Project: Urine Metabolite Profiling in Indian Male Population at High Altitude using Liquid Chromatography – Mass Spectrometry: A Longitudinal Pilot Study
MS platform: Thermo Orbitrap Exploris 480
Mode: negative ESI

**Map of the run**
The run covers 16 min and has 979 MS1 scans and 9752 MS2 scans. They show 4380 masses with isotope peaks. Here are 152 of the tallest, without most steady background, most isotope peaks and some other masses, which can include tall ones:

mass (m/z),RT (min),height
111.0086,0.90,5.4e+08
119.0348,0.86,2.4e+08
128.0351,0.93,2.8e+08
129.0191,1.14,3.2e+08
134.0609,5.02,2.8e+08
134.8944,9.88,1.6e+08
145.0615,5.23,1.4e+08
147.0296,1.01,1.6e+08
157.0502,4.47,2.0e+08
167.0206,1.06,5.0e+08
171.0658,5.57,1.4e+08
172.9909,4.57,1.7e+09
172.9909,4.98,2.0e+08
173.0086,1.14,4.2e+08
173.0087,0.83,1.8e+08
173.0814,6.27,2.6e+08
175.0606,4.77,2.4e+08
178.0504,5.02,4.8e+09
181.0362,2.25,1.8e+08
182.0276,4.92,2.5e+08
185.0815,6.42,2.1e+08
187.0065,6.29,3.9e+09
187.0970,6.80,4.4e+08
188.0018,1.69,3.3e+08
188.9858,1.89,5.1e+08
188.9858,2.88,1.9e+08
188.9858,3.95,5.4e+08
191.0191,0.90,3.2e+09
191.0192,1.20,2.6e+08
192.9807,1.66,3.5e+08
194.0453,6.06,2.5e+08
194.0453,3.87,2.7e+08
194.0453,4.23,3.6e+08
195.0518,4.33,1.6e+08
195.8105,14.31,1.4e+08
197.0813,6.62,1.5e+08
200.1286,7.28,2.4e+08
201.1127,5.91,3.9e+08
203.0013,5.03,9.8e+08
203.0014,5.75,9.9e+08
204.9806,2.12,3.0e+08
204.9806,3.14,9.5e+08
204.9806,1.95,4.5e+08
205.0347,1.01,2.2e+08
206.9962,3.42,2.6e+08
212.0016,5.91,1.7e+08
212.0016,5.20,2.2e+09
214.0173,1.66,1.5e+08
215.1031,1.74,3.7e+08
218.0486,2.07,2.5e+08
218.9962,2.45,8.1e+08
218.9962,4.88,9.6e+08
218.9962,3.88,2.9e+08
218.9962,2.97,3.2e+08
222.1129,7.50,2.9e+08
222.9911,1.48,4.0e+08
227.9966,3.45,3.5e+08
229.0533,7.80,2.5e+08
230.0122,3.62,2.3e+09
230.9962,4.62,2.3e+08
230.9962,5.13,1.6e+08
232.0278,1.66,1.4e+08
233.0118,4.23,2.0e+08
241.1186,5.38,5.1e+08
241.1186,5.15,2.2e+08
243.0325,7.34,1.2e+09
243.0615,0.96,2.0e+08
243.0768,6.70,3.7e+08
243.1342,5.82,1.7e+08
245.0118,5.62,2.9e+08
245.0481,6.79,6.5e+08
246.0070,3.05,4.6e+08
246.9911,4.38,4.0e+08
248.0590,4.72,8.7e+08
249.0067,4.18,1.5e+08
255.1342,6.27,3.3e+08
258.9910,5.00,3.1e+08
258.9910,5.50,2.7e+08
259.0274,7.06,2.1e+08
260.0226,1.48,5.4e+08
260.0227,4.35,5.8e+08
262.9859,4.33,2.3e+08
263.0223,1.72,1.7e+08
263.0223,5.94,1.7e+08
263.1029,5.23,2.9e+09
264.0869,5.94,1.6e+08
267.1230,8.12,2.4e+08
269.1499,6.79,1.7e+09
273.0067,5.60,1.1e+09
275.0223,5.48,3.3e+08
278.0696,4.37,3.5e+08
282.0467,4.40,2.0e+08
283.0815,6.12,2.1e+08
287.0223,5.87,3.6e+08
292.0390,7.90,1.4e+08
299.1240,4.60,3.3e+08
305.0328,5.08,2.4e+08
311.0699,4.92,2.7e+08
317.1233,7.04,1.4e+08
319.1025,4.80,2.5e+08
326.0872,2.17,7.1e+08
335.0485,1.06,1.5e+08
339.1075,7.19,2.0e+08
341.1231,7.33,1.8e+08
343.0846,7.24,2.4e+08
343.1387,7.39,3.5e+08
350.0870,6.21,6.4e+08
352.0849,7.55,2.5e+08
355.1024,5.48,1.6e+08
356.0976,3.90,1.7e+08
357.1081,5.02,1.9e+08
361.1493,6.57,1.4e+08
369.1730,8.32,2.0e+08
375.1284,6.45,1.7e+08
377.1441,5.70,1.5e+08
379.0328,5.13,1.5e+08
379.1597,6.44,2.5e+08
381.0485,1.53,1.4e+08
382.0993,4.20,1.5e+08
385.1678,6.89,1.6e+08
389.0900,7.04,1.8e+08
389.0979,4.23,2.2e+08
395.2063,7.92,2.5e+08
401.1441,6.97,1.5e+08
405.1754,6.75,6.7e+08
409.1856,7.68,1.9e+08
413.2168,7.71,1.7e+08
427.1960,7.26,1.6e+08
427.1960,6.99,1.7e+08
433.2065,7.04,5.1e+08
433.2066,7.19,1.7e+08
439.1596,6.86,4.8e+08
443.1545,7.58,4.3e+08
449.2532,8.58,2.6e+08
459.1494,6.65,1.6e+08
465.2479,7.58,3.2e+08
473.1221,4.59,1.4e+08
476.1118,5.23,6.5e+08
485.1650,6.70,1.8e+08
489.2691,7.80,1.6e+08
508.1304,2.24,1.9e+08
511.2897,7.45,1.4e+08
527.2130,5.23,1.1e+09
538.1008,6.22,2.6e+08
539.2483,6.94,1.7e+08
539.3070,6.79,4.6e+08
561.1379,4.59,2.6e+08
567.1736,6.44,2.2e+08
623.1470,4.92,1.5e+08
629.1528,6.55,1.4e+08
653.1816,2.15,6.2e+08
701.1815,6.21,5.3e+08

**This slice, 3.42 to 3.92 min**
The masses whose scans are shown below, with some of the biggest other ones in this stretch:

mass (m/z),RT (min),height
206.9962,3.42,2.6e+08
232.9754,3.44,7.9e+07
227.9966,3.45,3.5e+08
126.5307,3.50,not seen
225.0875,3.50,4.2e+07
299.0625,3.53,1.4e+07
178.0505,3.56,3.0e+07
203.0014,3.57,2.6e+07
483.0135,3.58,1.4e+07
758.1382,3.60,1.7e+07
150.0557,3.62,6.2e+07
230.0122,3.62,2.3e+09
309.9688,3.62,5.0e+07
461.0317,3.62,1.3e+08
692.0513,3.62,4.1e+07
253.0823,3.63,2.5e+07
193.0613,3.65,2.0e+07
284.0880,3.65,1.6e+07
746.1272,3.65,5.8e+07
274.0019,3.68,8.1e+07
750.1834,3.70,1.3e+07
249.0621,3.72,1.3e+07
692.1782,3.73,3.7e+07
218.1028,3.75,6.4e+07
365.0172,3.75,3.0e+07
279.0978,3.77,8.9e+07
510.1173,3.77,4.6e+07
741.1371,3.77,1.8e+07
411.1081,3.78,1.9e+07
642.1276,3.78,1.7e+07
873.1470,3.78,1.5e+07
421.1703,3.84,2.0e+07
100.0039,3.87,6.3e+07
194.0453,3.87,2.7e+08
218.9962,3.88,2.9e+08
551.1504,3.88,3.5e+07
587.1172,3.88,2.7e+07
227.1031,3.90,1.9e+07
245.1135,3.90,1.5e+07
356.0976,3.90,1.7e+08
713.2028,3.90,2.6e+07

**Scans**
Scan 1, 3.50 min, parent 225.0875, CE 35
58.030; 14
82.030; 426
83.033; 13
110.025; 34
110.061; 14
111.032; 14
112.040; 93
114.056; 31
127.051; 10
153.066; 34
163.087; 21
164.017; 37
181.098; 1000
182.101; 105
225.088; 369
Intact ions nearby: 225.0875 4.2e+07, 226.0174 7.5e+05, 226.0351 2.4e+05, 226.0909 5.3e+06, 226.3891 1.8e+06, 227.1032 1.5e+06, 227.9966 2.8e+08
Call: Likely PyroGlu-Pro, O=C1CCC(C(=O)N2CCCC2C(=O)O)N1 or a close isomer (C10H14N2O4, [M-H]-). (p = 0.85).
Peak assignments:
  82.030 C4H4NO-
  112.040 C5H6NO2-
  181.098 C9H13N2O2-
  225.088 C10H13N2O4- precursor

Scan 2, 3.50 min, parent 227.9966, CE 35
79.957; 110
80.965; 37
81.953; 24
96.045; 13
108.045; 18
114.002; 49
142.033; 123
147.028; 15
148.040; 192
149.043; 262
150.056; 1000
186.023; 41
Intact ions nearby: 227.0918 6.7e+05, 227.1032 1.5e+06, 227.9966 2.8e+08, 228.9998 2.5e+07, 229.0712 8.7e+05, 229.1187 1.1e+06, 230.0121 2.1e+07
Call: Likely formula C8H7NO5S ([M-H]-, ion C8H6NO5S-). Some main peaks are unassigned, so the spectrum may be mixed.

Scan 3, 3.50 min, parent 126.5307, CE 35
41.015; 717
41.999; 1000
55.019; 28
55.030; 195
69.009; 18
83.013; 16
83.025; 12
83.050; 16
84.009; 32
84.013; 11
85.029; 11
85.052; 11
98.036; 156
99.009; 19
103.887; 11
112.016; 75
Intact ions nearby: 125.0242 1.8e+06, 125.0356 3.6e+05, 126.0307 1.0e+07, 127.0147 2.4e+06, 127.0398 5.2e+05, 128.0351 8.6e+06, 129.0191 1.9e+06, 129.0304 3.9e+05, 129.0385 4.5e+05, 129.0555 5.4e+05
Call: Formula: undetermined. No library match.

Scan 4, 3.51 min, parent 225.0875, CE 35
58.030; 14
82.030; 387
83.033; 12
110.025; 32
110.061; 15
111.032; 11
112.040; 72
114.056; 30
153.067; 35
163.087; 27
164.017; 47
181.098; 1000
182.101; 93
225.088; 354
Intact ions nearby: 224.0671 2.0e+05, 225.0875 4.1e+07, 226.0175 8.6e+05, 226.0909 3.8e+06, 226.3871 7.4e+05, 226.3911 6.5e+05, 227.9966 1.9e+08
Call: Likely PyroGlu-Pro, O=C1CCC(C(=O)N2CCCC2C(=O)O)N1 or a close isomer (C10H14N2O4, [M-H]-). (p = 0.85).
Peak assignments:
  82.030 C4H4NO-
  112.040 C5H6NO2-
  181.098 C9H13N2O2-
  225.088 C10H13N2O4- precursor

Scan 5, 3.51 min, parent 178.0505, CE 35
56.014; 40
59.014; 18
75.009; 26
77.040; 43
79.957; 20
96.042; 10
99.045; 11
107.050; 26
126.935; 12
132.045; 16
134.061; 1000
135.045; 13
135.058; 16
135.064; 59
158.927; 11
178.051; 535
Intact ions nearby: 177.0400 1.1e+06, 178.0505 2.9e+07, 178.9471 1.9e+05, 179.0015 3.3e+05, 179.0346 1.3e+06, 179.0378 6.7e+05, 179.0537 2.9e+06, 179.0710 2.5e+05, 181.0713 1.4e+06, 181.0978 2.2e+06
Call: [M-H]- of C9H9NO3; best candidate, uncertain: Hippuric acid, O=C(O)CNC(=O)c1ccccc1. (p = 0.69).
Peak assignments:
  56.014 C2H2NO-
  77.040 C6H5-
  134.061 C8H8NO-
  178.051 C9H8NO3- precursor
Possible structures for C9H9NO3 [M-H]- (probability):
  69% Hippuric acid, O=C(O)CNC(=O)c1ccccc1
  31% not listed

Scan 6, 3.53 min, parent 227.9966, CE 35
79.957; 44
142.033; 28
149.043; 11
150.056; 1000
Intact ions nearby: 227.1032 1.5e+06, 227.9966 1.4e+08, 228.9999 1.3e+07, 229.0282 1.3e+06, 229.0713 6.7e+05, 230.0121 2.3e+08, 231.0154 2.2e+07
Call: Ion formula C8H6NO5S-; adduct and structure open. This scan alone may not settle the call. Some main peaks are unassigned, so the spectrum may be mixed.

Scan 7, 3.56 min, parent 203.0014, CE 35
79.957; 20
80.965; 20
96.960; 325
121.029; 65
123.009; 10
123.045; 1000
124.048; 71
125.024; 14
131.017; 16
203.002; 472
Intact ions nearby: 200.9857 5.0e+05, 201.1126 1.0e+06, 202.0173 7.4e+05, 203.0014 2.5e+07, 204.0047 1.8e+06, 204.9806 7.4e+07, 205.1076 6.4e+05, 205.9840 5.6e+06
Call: Likely formula C7H8O5S ([M-H]-, ion C7H7O5S-). (p = 0.99).
Peak assignments:
  96.960 HO4S-
  121.029 C7H5O2-
  123.045 C7H7O2-
  203.002 C7H7O5S- precursor
Possible structures for C7H8O5S [M-H]- (probability):
  9% [3-(hydroxymethyl)phenyl] hydrogen sulfate, O=S(=O)(O)Oc1cccc(CO)c1 (in silico)
  8% O=S(=O)(O)Oc1ccccc1CO (in silico)
  83% not listed

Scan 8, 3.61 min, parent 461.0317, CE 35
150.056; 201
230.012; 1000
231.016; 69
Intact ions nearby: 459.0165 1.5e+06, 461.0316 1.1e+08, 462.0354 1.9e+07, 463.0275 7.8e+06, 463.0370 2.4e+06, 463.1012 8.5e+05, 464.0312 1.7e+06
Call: Ion formula C16H17N2O10S2-; adduct and structure open. (p = 0.99).
Peak assignments:
  150.056 C8H8NO2-
  230.012 C8H8NO5S-

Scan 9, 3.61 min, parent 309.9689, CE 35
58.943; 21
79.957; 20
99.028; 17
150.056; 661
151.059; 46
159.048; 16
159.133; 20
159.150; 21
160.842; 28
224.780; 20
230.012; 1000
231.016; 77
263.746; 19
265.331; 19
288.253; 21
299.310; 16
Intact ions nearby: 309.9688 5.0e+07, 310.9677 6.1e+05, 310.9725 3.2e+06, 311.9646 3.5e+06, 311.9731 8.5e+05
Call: Mass differences fit SO3 to 230.012. Formula candidates: C8H8NO8S2-, score 0.92. The first would be C8H9NO8S2 as [M-H]-. If C8H8NO8S2-: fragments: 230.012 C8H8NO5S-, 150.056 C8H8NO2-. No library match.

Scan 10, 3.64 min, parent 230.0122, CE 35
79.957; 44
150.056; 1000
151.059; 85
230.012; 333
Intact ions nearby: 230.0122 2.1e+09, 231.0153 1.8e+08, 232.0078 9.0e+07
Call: Likely Paracetamol sulfate, CC(=O)Nc1ccc(OS(=O)(=O)O)cc1 (C8H9NO5S, [M-H]-). (p = 0.86).
Peak assignments:
  150.056 C8H8NO2- from *Oc1ccc(NC(C)=O)cc1
  230.012 C8H8NO5S- precursor
Possible structures for C8H9NO5S [M-H]- (probability):
  86% Paracetamol sulfate, CC(=O)Nc1ccc(OS(=O)(=O)O)cc1
  14% not listed

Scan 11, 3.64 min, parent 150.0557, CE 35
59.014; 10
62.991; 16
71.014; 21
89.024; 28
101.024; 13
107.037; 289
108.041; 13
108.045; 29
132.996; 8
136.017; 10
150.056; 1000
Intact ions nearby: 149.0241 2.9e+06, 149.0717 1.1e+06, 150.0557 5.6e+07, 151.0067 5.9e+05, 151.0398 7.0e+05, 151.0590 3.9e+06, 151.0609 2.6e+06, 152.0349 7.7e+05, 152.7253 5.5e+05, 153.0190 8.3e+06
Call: Elutes with scan 10, which has this ion among its fragments, so it may be a piece formed before the scan. Going by this scan only: Ion formula C8H8NO2-; adduct and structure open. (p = 1.00). Likely class: Phenols. Possibly formed in the source.
Peak assignments:
  71.014 C3H3O2-
  107.037 C6H5NO-•
  108.045 C6H6NO-
  150.056 C8H8NO2- precursor

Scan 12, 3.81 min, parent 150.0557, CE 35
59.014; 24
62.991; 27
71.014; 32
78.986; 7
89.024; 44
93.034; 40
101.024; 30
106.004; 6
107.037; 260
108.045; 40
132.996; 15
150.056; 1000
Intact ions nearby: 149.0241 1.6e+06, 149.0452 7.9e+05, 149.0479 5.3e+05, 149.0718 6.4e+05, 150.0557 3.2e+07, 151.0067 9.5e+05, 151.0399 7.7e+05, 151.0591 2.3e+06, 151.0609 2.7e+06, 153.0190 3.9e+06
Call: Comes out with scan 10, whose fragments include this mass, so it may be a piece broken off in the ion source. From this scan alone: Ion formula C8H8NO2-; adduct and structure open. Possibly formed in the source. (p = 1.00).
Peak assignments:
  59.014 C2H3O2-
  71.014 C3H3O2-
  93.034 C6H5O-
  107.037 C6H5NO-•
  108.045 C6H6NO-
  150.056 C8H8NO2- precursor

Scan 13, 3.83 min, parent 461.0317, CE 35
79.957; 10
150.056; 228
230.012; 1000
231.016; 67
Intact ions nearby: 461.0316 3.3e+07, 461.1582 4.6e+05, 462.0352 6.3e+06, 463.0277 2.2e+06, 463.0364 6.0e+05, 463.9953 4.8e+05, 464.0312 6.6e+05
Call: Comes out with scan 10, and together they fit one molecule, C8H9NO5S, as [M-H]- there and [2M-H]- here. The ion is then C16H17N2O10S2-.
Peak assignments:
  150.056 C8H8NO2-
  230.012 C8H8NO5S-

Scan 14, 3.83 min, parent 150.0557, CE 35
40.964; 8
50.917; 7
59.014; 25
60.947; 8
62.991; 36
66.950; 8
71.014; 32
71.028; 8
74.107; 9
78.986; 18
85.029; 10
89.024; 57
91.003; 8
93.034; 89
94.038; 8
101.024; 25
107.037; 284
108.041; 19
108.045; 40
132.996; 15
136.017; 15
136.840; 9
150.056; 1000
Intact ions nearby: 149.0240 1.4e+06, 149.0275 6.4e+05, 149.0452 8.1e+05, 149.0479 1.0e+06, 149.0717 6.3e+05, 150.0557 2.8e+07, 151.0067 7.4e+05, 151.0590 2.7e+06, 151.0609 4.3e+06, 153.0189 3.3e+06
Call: Elutes with scan 10, whose fragments include this mass, so it may be a piece broken off in the ion source. Without that clue: Ion formula C8H8NO2-; adduct and structure open. Possibly formed in the source. (p = 1.00).
Peak assignments:
  59.014 C2H3O2-
  71.014 C3H3O2-
  93.034 C6H5O-
  107.037 C6H5NO-•
  108.045 C6H6NO-
  150.056 C8H8NO2- precursor

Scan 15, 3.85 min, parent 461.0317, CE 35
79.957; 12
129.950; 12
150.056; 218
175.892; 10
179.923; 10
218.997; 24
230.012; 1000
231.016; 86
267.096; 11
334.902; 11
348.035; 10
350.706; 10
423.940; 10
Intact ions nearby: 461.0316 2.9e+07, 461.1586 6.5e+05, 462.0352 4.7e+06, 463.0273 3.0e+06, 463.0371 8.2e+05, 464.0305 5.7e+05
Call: This mass peaks at the same time as that of scan 10, and the two masses fit one molecule, C8H9NO5S, as [M-H]- there and [2M-H]- here. That would make the ion C16H17N2O10S2-.
Peak assignments:
  150.056 C8H8NO2-
  230.012 C8H8NO5S-

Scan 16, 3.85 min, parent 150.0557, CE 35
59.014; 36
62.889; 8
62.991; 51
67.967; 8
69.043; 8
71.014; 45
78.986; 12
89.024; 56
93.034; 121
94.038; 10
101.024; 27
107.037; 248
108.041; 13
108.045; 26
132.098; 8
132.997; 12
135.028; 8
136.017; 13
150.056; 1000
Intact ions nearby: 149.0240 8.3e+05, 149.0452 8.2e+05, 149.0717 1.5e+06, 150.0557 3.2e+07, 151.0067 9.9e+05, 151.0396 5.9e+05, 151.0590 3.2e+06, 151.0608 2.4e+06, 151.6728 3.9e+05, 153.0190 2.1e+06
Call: This mass peaks at the same time as that of scan 10, which has this ion among its fragments, so it may be a piece formed before the scan. Going by this scan only: Ion formula C8H8NO2-; adduct and structure open. Possibly formed in the source. (p = 1.00).
Peak assignments:
  59.014 C2H3O2-
  71.014 C3H3O2-
  93.034 C6H5O-
  107.037 C6H5NO-•
  108.045 C6H6NO-
  150.056 C8H8NO2- precursor

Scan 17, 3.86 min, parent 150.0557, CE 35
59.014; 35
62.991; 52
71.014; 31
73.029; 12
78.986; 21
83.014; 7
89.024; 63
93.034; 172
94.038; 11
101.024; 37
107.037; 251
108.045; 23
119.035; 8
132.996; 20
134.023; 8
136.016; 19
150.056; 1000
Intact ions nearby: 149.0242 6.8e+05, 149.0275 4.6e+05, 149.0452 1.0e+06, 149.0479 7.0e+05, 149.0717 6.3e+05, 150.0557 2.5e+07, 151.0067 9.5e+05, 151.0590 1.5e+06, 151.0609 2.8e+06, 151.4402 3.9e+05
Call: This mass peaks at the same time as that of scan 10, which has this ion among its fragments, so it may be a piece formed before the scan. From this scan alone: Ion formula C8H8NO2-; adduct and structure open. Possibly formed in the source. (p = 1.00).
Peak assignments:
  59.014 C2H3O2-
  71.014 C3H3O2-
  73.029 C3H5O2-
  93.034 C6H5O-
  107.037 C6H5NO-•
  108.045 C6H6NO-
  150.056 C8H8NO2- precursor

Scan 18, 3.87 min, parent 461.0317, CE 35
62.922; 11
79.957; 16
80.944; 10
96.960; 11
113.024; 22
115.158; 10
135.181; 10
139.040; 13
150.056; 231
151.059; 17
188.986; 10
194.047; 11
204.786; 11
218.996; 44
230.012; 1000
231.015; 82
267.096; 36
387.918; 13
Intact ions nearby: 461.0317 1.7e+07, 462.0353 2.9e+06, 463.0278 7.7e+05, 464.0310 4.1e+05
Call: This mass peaks at the same time as that of scan 10, and together they fit one molecule, C8H9NO5S, as [M-H]- there and [2M-H]- here. That would make the ion C16H17N2O10S2-.
Peak assignments:
  150.056 C8H8NO2-
  218.996 C7H7O6S-
  230.012 C8H8NO5S-

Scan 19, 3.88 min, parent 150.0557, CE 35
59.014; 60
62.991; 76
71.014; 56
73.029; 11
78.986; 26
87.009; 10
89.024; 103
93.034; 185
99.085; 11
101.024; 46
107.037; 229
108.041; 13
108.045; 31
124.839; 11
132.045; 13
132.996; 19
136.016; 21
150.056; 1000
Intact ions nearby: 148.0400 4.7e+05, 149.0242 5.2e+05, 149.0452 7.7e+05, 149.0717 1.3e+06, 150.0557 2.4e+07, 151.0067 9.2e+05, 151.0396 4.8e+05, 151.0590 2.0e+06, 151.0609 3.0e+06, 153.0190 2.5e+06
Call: This mass peaks at the same time as that of scan 10, which has this ion among its fragments, so it may be a piece formed before the scan. Going by this scan only: Ion formula C8H8NO2-; adduct and structure open. (p = 1.00). Likely class: Phenols. Possibly formed in the source.
Peak assignments:
  59.014 C2H3O2-
  71.014 C3H3O2-
  73.029 C3H5O2-
  93.034 C6H5O-
  107.037 C6H5NO-•
  108.045 C6H6NO-
  132.045 C8H6NO-
  150.056 C8H8NO2- precursor

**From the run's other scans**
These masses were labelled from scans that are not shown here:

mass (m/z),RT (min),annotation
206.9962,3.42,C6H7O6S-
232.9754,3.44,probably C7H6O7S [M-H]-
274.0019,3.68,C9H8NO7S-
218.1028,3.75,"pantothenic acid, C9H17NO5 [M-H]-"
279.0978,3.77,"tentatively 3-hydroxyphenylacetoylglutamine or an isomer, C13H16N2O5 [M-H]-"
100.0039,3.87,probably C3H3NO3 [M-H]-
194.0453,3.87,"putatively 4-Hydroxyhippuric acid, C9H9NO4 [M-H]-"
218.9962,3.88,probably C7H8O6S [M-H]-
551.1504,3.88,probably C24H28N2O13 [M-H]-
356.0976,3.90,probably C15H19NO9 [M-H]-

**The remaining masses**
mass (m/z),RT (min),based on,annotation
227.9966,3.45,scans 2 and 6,probably C8H7NO5S [M-H]- (the spectrum may be mixed)
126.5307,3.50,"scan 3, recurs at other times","unknown (perhaps background, or a peak's tail)"
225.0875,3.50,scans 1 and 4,"likely PyroGlu-Pro or an isomer, C10H14N2O4 [M-H]-"
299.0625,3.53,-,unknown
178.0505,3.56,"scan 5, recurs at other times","tentatively Hippuric acid, C9H9NO3 [M-H]- (perhaps background, or a peak's tail)"
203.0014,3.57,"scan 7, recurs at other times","probably C7H8O5S [M-H]- (perhaps background, or a peak's tail)"
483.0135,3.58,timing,probably [2M+Na-2H]- of the molecule that gives 230.0122 (likely Paracetamol sulfate)
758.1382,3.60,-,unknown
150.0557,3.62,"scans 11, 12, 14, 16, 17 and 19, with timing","C8H8NO2-, probably an in-source fragment of the molecule that gives 230.0122 (likely Paracetamol sulfate)"
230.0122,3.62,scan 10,"likely Paracetamol sulfate, C8H9NO5S [M-H]-"
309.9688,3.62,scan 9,unknown
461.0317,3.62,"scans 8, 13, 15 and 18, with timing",probably [2M-H]- of the molecule that gives 230.0122 (likely Paracetamol sulfate)
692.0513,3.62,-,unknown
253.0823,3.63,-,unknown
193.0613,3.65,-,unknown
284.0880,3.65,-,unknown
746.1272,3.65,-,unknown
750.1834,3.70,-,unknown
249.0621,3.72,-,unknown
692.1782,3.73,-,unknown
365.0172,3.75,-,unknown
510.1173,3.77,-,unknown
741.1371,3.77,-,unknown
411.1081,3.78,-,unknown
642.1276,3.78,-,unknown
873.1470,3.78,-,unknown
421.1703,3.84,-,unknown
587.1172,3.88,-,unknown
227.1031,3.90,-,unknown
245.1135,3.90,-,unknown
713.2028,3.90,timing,probably [2M-H]- of the molecule that gives 356.0976 (C15H19NO9)

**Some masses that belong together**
- At 3.62 min, 4 masses probably come from one molecule, likely Paracetamol sulfate (C8H9NO5S): 230.0122 [M-H]-, 461.0317 [2M-H]-, 483.0135 [2M+Na-2H]- and 150.0557 fragment.
- At 3.90 min, 2 masses probably come from one molecule, C15H19NO9: 356.0976 [M-H]- and 713.2028 [2M-H]-.